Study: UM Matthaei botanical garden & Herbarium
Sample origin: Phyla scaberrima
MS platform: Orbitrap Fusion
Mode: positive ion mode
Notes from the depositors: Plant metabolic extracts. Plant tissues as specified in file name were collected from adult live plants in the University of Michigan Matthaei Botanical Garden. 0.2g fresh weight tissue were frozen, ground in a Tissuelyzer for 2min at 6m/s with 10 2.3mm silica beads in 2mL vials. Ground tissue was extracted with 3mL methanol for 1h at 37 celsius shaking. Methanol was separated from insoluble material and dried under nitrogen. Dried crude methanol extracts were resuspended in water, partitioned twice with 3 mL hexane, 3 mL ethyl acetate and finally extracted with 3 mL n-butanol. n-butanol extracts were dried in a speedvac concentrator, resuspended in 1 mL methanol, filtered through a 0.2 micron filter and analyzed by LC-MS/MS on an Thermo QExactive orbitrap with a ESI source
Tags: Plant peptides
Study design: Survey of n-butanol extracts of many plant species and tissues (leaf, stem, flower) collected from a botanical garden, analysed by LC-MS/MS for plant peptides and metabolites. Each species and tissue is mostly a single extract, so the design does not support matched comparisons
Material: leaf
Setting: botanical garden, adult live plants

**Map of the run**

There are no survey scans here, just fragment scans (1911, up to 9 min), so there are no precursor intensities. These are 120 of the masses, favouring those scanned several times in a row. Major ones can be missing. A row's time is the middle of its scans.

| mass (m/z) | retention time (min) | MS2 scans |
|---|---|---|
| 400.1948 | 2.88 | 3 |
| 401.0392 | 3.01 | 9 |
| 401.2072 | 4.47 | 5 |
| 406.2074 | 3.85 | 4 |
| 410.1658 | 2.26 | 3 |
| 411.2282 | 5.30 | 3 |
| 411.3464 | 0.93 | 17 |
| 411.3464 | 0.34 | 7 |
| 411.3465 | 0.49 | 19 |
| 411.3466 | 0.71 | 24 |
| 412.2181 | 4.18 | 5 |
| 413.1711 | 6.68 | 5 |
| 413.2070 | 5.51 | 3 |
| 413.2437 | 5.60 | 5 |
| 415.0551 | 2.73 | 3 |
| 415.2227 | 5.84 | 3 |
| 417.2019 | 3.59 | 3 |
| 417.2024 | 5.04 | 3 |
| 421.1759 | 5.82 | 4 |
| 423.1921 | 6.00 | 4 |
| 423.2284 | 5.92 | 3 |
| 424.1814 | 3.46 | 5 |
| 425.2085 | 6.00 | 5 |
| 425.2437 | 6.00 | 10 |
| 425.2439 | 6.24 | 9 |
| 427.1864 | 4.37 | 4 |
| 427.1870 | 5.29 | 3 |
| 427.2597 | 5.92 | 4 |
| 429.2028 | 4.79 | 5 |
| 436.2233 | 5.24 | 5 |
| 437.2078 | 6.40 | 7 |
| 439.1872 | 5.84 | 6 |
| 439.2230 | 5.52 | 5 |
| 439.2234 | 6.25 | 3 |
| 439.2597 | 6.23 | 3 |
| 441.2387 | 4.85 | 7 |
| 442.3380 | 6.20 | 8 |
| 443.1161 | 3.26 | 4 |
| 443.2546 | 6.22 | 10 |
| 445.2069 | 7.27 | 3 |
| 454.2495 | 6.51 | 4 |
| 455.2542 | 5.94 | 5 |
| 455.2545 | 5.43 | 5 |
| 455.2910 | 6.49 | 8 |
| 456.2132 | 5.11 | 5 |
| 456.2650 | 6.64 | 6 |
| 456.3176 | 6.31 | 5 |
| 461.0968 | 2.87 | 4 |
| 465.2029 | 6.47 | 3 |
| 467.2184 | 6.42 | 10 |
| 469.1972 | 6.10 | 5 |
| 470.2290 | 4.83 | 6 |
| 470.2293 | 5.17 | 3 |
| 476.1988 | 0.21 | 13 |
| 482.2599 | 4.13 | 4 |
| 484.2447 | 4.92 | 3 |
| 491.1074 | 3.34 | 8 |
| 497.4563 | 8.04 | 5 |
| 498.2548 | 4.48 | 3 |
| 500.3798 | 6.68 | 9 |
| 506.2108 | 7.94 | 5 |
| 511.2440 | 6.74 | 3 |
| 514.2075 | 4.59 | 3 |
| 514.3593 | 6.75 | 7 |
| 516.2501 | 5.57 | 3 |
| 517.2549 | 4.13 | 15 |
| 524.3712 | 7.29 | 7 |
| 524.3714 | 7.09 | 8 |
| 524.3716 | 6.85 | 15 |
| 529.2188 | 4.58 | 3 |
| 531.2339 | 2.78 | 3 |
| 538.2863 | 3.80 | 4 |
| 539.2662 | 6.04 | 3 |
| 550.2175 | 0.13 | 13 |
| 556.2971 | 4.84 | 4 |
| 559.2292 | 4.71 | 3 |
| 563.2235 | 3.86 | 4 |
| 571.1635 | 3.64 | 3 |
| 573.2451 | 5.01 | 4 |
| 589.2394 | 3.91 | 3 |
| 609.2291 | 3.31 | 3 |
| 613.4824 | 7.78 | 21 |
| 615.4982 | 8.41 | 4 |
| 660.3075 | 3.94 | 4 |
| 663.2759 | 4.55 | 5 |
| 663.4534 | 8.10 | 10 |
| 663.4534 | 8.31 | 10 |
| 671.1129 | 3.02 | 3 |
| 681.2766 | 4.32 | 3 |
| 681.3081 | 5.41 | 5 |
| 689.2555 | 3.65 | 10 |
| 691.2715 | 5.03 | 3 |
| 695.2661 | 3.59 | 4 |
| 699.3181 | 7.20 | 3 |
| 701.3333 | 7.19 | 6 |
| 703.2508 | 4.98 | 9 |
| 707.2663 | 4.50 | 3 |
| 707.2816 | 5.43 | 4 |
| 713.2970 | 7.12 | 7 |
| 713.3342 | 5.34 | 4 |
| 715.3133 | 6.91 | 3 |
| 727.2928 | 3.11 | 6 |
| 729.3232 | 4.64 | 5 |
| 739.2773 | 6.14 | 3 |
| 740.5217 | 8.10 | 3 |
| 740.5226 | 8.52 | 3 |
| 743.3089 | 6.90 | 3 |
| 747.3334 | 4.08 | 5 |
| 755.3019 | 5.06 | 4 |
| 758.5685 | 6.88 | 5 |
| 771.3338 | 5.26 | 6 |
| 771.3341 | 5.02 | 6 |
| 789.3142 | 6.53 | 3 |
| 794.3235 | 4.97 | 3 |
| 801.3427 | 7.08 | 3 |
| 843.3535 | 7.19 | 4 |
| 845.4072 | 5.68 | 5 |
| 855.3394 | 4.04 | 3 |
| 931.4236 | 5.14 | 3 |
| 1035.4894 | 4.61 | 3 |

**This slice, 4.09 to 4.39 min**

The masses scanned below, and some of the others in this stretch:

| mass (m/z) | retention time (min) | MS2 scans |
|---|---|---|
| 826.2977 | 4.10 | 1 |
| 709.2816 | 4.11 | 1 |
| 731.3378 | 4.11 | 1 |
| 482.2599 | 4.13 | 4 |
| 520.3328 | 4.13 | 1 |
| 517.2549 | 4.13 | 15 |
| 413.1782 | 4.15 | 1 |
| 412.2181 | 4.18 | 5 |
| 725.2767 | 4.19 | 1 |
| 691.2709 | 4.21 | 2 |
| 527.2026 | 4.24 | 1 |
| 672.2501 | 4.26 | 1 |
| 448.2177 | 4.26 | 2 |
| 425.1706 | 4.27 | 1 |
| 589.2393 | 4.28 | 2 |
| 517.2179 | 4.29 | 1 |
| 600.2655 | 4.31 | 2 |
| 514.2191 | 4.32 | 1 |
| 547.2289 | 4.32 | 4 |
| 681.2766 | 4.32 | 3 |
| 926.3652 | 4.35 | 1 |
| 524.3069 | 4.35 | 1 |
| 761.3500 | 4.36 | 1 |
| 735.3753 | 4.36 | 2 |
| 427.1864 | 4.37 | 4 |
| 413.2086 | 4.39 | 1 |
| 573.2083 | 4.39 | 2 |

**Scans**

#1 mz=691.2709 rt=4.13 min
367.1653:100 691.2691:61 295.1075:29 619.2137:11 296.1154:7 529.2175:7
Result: Best ion formula, uncertain: C33H43N2O14+. This ion alone may not settle the call. Estimated probability 0.75.
Assigned peaks: 295.1075: C17H15N2O3+ | 367.1653: C21H23N2O4+ | 529.2175: C27H33N2O9+ | 619.2137: C29H35N2O13+ loss of C4H8O | 691.2691: C33H43N2O14+ (precursor)

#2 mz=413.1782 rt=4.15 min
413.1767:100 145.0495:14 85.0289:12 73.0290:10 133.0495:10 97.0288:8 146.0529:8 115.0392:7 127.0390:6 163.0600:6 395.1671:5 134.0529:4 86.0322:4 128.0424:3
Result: Likely formula C18H30O9 ([M+Na]+, ion C18H30NaO9+). This scan alone may not settle the call. Estimated probability 0.91.
Assigned peaks: 73.0290: C3H5O2+ | 85.0289: C4H5O2+ | 97.0288: C5H5O2+ | 115.0392: C5H7O3+ | 127.0390: C6H7O3+ | 133.0495: C5H9O4+ | 145.0495: C6H9O4+ | 163.0600: C6H11O5+ | 395.1671: C18H28NaO8+ loss of H2O | 413.1767: C18H30NaO9+ (precursor)

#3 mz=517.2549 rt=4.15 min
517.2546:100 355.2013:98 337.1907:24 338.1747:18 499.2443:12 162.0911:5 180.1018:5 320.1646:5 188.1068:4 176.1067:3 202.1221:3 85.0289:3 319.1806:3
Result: Likely formula C27H36N2O8 ([M+H]+, ion C27H37N2O8+). Estimated probability 0.96.
Assigned peaks: 162.0911: C10H12NO+ | 180.1018: C10H14NO2+ | 188.1068: C12H14NO+ | 320.1646: C21H22NO2+ | 337.1907: C21H25N2O2+ | 338.1747: C21H24NO3+ | 355.2013: C21H27N2O3+ | 499.2443: C27H35N2O7+ loss of H2O | 517.2546: C27H37N2O8+ (precursor)

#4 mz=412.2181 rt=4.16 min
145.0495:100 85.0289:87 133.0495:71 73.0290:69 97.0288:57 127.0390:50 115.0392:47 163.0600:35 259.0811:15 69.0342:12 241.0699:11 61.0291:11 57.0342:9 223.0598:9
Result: 3-Hexenylvicianoside, C17H30O10, [M+NH4]+, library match (level 2). SMILES CCC=CCCOC1OC(COC2OCC(O)C(O)C2O)C(O)C(O)C1O Isomers are not excluded. Compound class: Fatty Acyls.
Assigned peaks: 57.0342: C3H5O+ | 61.0291: C2H5O2+ | 69.0342: C4H5O+ | 73.0290: C3H5O2+ | 85.0289: C4H5O2+ | 97.0288: C5H5O2+ | 115.0392: C5H7O3+ | 127.0390: C6H7O3+ | 133.0495: C5H9O4+ | 145.0495: C6H9O4+ | 163.0600: C6H11O5+ | 223.0598: C11H11O5+

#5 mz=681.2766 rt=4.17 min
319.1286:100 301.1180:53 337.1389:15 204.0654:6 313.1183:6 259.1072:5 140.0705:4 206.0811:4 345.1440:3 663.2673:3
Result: Ranked ion formulas (unconfirmed): C34H41N4O11+, score 0.40.

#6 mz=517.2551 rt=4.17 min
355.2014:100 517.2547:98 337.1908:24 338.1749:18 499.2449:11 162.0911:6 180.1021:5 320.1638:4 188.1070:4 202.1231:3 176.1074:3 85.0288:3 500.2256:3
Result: Likely formula C27H36N2O8 ([M+H]+, ion C27H37N2O8+). Estimated probability 0.96.
Assigned peaks: 162.0911: C10H12NO+ | 180.1021: C10H14NO2+ | 320.1638: C21H22NO2+ | 337.1908: C21H25N2O2+ | 338.1749: C21H24NO3+ | 355.2014: C21H27N2O3+ | 499.2449: C27H35N2O7+ loss of H2O | 517.2547: C27H37N2O8+ (precursor)

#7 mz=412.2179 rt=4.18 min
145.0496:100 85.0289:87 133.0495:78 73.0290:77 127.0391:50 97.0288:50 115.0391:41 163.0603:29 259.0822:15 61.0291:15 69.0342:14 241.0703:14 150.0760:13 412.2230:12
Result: [M+NH4]+ of 3-Hexenylvicianoside (C17H30O10); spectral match. CCC=CCCOC1OC(COC2OCC(O)C(O)C2O)C(O)C(O)C1O Stereochemistry is not determined. Compound class: Lipids and lipid-like molecules > Fatty Acyls.
Assigned peaks: 61.0291: C2H5O2+ | 69.0342: C4H5O+ | 73.0290: C3H5O2+ | 85.0289: C4H5O2+ | 97.0288: C5H5O2+ | 115.0391: C5H7O3+ | 127.0391: C6H7O3+ | 133.0495: C5H9O4+ | 145.0496: C6H9O4+ | 150.0760: C5H12NO4+ | 163.0603: C6H11O5+

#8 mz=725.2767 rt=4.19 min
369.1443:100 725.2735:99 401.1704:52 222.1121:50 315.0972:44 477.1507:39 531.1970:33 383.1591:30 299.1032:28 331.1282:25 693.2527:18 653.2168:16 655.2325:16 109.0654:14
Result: Neutral losses: C12H20O10 to 401.1704.

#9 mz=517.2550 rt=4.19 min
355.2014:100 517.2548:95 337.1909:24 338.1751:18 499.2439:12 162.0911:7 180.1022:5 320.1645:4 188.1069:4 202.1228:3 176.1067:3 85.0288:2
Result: Likely formula C27H36N2O8 ([M+H]+, ion C27H37N2O8+). Estimated probability 0.96.
Assigned peaks: 162.0911: C10H12NO+ | 180.1022: C10H14NO2+ | 188.1069: C12H14NO+ | 320.1645: C21H22NO2+ | 337.1909: C21H25N2O2+ | 338.1751: C21H24NO3+ | 355.2014: C21H27N2O3+ | 499.2439: C27H35N2O7+ loss of H2O | 517.2548: C27H37N2O8+ (precursor)

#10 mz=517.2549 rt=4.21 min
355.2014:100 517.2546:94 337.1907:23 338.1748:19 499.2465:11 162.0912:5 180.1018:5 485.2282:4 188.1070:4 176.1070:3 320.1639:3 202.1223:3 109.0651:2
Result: Likely formula C27H36N2O8 ([M+H]+, ion C27H37N2O8+). Estimated probability 0.96.
Assigned peaks: 162.0912: C10H12NO+ | 180.1018: C10H14NO2+ | 188.1070: C12H14NO+ | 337.1907: C21H25N2O2+ | 338.1748: C21H24NO3+ | 355.2014: C21H27N2O3+ | 485.2282: C26H33N2O7+ loss of CH4O | 517.2546: C27H37N2O8+ (precursor)

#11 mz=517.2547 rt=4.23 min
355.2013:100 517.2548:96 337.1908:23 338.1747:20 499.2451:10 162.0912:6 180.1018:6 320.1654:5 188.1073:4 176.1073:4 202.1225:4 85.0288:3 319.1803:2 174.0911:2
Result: The ion is C27H37N2O8+. Estimated probability 0.99.
Assigned peaks: 162.0912: C10H12NO+ | 180.1018: C10H14NO2+ | 320.1654: C21H22NO2+ | 337.1908: C21H25N2O2+ | 338.1747: C21H24NO3+ | 355.2013: C21H27N2O3+ | 499.2451: C27H35N2O7+ loss of H2O | 517.2548: C27H37N2O8+ (precursor)

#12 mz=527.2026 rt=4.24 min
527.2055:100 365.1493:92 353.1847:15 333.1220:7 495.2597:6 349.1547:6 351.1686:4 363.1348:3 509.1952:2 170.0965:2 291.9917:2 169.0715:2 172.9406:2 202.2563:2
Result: Best ion formula, uncertain: C27H31N2O9+. Estimated probability 0.61.
Assigned peaks: 349.1547: C21H21N2O3+ | 365.1493: C21H21N2O4+ | 527.2055: C27H31N2O9+ (precursor)

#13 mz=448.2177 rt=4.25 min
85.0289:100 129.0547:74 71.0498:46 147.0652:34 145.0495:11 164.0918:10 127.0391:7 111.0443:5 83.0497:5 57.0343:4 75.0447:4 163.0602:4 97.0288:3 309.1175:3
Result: [M+NH4]+ of C20H30O10; a weak lead is CC1OC(OC2C(O)C(CO)OC(OCCc3ccccc3)C2O)C(O)C(O)C1O or something close to it. Estimated probability 0.52. Class: Organooxygen compounds.
Assigned peaks: 57.0343: C3H5O+ | 71.0498: C4H7O+ | 75.0447: C3H7O2+ | 83.0497: C5H7O+ | 85.0289: C4H5O2+ | 111.0443: C6H7O2+ | 127.0391: C6H7O3+ | 129.0547: C6H9O3+ | 145.0495: C6H9O4+ | 147.0652: C6H11O4+ | 163.0602: C6H11O5+ | 164.0918: C6H14NO4+

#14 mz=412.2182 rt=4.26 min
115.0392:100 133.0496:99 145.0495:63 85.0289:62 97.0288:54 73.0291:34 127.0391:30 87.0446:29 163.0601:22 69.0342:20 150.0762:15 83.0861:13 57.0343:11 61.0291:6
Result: [M+NH4]+ of C17H30O10; a weak lead is CC(C)=CCCOC1OC(COC2OCC(O)(CO)C2O)C(O)C(O)C1O or something close to it. Estimated probability 0.52. Class: Fatty Acyls.
Assigned peaks: 57.0343: C3H5O+ | 61.0291: C2H5O2+ | 69.0342: C4H5O+ | 73.0291: C3H5O2+ | 83.0861: C6H11+ | 85.0289: C4H5O2+ | 87.0446: C4H7O2+ | 97.0288: C5H5O2+ | 115.0392: C5H7O3+ | 127.0391: C6H7O3+ | 133.0496: C5H9O4+ | 145.0495: C6H9O4+ | 150.0762: C5H12NO4+ | 163.0601: C6H11O5+

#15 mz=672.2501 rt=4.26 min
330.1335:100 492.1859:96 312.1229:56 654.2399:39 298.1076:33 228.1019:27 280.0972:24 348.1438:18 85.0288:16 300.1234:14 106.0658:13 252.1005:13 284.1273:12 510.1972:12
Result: The ion is C30H42NO16+. Estimated probability 0.99.
Assigned peaks: 85.0288: C4H5O2+ | 106.0658: C7H8N+ | 228.1019: C14H14NO2+ | 280.0972: C17H14NO3+ | 298.1076: C17H16NO4+ | 300.1234: C17H18NO4+ | 312.1229: C18H18NO4+ | 330.1335: C18H20NO5+ | 348.1438: C18H22NO6+ | 492.1859: C24H30NO10+ | 510.1972: C24H32NO11+ | 654.2399: C30H40NO15+ loss of H2O

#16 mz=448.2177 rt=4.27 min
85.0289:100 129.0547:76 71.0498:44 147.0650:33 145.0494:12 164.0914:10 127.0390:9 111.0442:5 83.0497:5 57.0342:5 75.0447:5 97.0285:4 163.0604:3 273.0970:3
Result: [M+NH4]+ of C20H30O10; a weak lead is CC1OC(OC2C(O)C(CO)OC(OCCc3ccccc3)C2O)C(O)C(O)C1O or something close to it. Estimated probability 0.52. Class: Organooxygen compounds.
Assigned peaks: 57.0342: C3H5O+ | 71.0498: C4H7O+ | 75.0447: C3H7O2+ | 83.0497: C5H7O+ | 85.0289: C4H5O2+ | 111.0442: C6H7O2+ | 127.0390: C6H7O3+ | 129.0547: C6H9O3+ | 145.0494: C6H9O4+ | 147.0650: C6H11O4+ | 164.0914: C6H14NO4+

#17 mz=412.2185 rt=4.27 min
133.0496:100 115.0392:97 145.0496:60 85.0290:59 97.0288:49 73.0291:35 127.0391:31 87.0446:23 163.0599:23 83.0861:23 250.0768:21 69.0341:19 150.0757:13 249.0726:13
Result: [M+NH4]+ of C17H30O10; a weak lead is CC(C)=CCCOC1OC(COC2OCC(O)(CO)C2O)C(O)C(O)C1O or something close to it. Estimated probability 0.52. Class: Fatty Acyls.
Assigned peaks: 69.0341: C4H5O+ | 73.0291: C3H5O2+ | 83.0861: C6H11+ | 85.0290: C4H5O2+ | 87.0446: C4H7O2+ | 97.0288: C5H5O2+ | 115.0392: C5H7O3+ | 127.0391: C6H7O3+ | 133.0496: C5H9O4+ | 145.0496: C6H9O4+ | 150.0757: C5H12NO4+ | 163.0599: C6H11O5+

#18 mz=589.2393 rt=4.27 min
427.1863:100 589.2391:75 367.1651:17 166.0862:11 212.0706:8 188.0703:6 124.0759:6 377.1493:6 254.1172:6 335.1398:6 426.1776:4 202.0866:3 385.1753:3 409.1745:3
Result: Likely formula C29H36N2O11 ([M+H]+, ion C29H37N2O11+). Estimated probability 0.98.
Assigned peaks: 124.0759: C7H10NO+ | 166.0862: C9H12NO2+ | 188.0703: C11H10NO2+ | 212.0706: C13H10NO2+ | 254.1172: C16H16NO2+ | 335.1398: C20H19N2O3+ | 367.1651: C21H23N2O4+ | 377.1493: C22H21N2O4+ | 427.1863: C23H27N2O6+ | 589.2391: C29H37N2O11+ (precursor)

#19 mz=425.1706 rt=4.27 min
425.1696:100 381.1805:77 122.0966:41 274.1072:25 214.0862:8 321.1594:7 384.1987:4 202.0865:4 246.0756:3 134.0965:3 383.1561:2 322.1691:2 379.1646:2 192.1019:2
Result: Best ion formula, uncertain: C23H25N2O6+. Estimated probability 0.79.
Assigned peaks: 122.0966: C8H12N+ | 202.0865: C12H12NO2+ | 214.0862: C13H12NO2+ | 246.0756: C13H12NO4+ | 274.1072: C15H16NO4+ | 321.1594: C20H21N2O2+ | 381.1805: C22H25N2O4+ loss of CO2 | 425.1696: C23H25N2O6+ (precursor)

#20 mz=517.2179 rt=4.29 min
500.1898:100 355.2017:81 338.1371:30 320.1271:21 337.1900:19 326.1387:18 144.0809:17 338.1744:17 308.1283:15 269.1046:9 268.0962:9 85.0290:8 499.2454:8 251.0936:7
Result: The ion is C26H33N2O9+. Estimated probability 0.99.
Assigned peaks: 85.0290: C4H5O2+ | 144.0809: C10H10N+ | 268.0962: C16H14NO3+ | 308.1283: C19H18NO3+ | 326.1387: C19H20NO4+ | 338.1371: C17H22O7+• | 338.1744: C21H24NO3+ | 355.2017: C21H27N2O3+

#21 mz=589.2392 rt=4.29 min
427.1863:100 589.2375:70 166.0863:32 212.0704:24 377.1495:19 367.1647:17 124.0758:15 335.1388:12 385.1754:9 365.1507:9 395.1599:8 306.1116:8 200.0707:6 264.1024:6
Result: Likely formula C29H36N2O11 ([M+H]+, ion C29H37N2O11+). Estimated probability 0.99.
Assigned peaks: 124.0758: C7H10NO+ | 166.0863: C9H12NO2+ | 200.0707: C12H10NO2+ | 212.0704: C13H10NO2+ | 264.1024: C17H14NO2+ | 335.1388: C20H19N2O3+ | 365.1507: C21H21N2O4+ | 367.1647: C21H23N2O4+ | 377.1495: C22H21N2O4+ | 385.1754: C21H25N2O5+ | 395.1599: C22H23N2O5+ | 427.1863: C23H27N2O6+ | 589.2375: C29H37N2O11+ (precursor)

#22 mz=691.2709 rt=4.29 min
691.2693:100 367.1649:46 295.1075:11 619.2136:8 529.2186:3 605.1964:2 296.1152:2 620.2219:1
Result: Neutral losses: C12H20O10 to 367.1649. Ranked ion formulas (unconfirmed): C33H43N2O14+, score 0.71. The first would be C33H42N2O14 as [M+H]+. Assuming C33H43N2O14+: assigned ions: 619.2136 C29H35N2O13+, 529.2186 C27H33N2O9+, 367.1649 C21H23N2O4+, 295.1075 C17H15N2O3+.

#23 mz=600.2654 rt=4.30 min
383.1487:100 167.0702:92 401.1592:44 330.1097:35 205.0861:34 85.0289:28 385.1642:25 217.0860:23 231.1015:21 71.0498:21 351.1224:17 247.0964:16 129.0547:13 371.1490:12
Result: Likely formula C28H38O13 ([M+NH4]+, ion C28H42NO13+). Estimated probability 1.00.
Assigned peaks: 71.0498: C4H7O+ | 85.0289: C4H5O2+ | 129.0547: C6H9O3+ | 167.0702: C9H11O3+ | 205.0861: C12H13O3+ | 217.0860: C13H13O3+ | 231.1015: C14H15O3+ | 247.0964: C14H15O4+ | 330.1097: C18H18O6+•

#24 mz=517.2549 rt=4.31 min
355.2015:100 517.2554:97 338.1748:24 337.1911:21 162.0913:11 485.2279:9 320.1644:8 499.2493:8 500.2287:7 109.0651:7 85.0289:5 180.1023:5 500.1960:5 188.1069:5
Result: Likely formula C27H36N2O8 ([M+H]+, ion C27H37N2O8+). Estimated probability 0.94.
Assigned peaks: 85.0289: C4H5O2+ | 109.0651: C7H9O+ | 162.0913: C10H12NO+ | 180.1023: C10H14NO2+ | 188.1069: C12H14NO+ | 320.1644: C21H22NO2+ | 337.1911: C21H25N2O2+ | 338.1748: C21H24NO3+ | 355.2015: C21H27N2O3+ | 485.2279: C26H33N2O7+ loss of CH4O | 500.2287: C27H34NO8+ loss of NH3 | 517.2554: C27H37N2O8+ (precursor)

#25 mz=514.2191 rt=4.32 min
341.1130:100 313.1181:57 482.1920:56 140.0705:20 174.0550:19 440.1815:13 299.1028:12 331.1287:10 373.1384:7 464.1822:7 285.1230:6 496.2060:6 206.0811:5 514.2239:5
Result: Neutral losses: CH4O to 482.1920. Low-mass fragments fit 140.0705 C7H10NO2+. Ranked ion formulas (unconfirmed): C26H32N3O8+, score 0.41.

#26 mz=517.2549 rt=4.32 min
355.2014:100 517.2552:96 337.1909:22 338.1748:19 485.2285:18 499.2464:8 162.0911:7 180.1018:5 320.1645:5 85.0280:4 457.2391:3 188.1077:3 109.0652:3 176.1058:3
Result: Likely formula C27H36N2O8 ([M+H]+, ion C27H37N2O8+). Estimated probability 0.94.
Assigned peaks: 85.0280: C4H5O2+ | 162.0911: C10H12NO+ | 180.1018: C10H14NO2+ | 320.1645: C21H22NO2+ | 337.1909: C21H25N2O2+ | 338.1748: C21H24NO3+ | 355.2014: C21H27N2O3+ | 485.2285: C26H33N2O7+ loss of CH4O | 517.2552: C27H37N2O8+ (precursor)

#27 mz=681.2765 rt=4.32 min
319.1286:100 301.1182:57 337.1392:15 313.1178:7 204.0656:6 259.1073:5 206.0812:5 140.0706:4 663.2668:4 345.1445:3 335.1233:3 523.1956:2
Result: Ranked ion formulas (unconfirmed): C34H41N4O11+, score 0.39.

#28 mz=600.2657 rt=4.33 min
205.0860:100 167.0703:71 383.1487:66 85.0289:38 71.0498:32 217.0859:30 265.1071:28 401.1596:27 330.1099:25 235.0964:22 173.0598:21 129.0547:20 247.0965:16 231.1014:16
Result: Likely formula C28H38O13 ([M+NH4]+, ion C28H42NO13+). Estimated probability 1.00.
Assigned peaks: 71.0498: C4H7O+ | 85.0289: C4H5O2+ | 129.0547: C6H9O3+ | 167.0703: C9H11O3+ | 173.0598: C11H9O2+ | 205.0860: C12H13O3+ | 217.0859: C13H13O3+ | 231.1014: C14H15O3+ | 235.0964: C13H15O4+ | 247.0965: C14H15O4+ | 265.1071: C14H17O5+ | 330.1099: C18H18O6+•

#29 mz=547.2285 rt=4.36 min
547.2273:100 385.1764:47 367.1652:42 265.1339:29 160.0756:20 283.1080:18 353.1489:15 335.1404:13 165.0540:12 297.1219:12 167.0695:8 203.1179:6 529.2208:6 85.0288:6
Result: Likely formula C27H34N2O10 ([M+H]+, ion C27H35N2O10+). Estimated probability 0.94.
Assigned peaks: 85.0288: C4H5O2+ | 160.0756: C10H10NO+ | 165.0540: C9H9O3+ | 167.0695: C9H11O3+ | 203.1179: C12H15N2O+ | 265.1339: C17H17N2O+ | 283.1080: C16H15N2O3+ | 297.1219: C14H19NO6+• | 353.1489: C20H21N2O4+ | 367.1652: C21H23N2O4+ | 385.1764: C21H25N2O5+ | 547.2273: C27H35N2O10+ (precursor)

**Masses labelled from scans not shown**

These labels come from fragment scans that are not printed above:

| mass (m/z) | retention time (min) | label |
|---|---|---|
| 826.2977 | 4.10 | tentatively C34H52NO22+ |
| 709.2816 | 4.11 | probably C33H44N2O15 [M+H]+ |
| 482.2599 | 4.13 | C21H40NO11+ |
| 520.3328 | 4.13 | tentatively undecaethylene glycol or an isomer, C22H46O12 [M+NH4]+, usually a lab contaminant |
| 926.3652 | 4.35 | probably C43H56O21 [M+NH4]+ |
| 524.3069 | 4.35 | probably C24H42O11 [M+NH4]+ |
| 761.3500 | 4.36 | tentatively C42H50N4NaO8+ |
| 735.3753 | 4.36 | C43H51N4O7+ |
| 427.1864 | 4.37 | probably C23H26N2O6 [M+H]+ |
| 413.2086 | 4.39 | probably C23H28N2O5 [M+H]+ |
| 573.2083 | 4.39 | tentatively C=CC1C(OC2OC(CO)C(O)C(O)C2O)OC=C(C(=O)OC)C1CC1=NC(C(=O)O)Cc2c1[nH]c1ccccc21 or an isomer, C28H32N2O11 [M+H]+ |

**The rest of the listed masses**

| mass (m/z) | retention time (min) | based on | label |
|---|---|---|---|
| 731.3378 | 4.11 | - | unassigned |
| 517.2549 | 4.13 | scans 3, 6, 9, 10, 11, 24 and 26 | probably C27H36N2O8 [M+H]+ |
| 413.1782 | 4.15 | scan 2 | probably C18H30O9 [M+Na]+ |
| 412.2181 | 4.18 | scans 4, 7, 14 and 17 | putatively 3-Hexenylvicianoside or an isomer, C17H30O10 [M+NH4]+ |
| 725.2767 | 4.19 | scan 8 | unassigned |
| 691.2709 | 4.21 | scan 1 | tentatively C33H43N2O14+ |
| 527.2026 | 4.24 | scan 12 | tentatively C27H31N2O9+ |
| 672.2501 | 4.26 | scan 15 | C30H42NO16+ |
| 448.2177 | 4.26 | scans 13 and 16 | tentatively CC1OC(OC2C(O)C(CO)OC(OCCc3ccccc3)C2O)C(O)C(O)C1O or an isomer, C20H30O10 [M+NH4]+ |
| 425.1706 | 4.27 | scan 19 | tentatively C23H25N2O6+ |
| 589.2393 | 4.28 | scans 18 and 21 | probably C29H36N2O11 [M+H]+ |
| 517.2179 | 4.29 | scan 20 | C26H33N2O9+ |
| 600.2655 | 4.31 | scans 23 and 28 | probably C28H38O13 [M+NH4]+ |
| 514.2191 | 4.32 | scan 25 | unassigned |
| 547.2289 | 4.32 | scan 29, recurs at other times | probably C27H34N2O10 [M+H]+ (perhaps background, or a peak's tail) |
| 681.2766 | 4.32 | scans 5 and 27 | unassigned |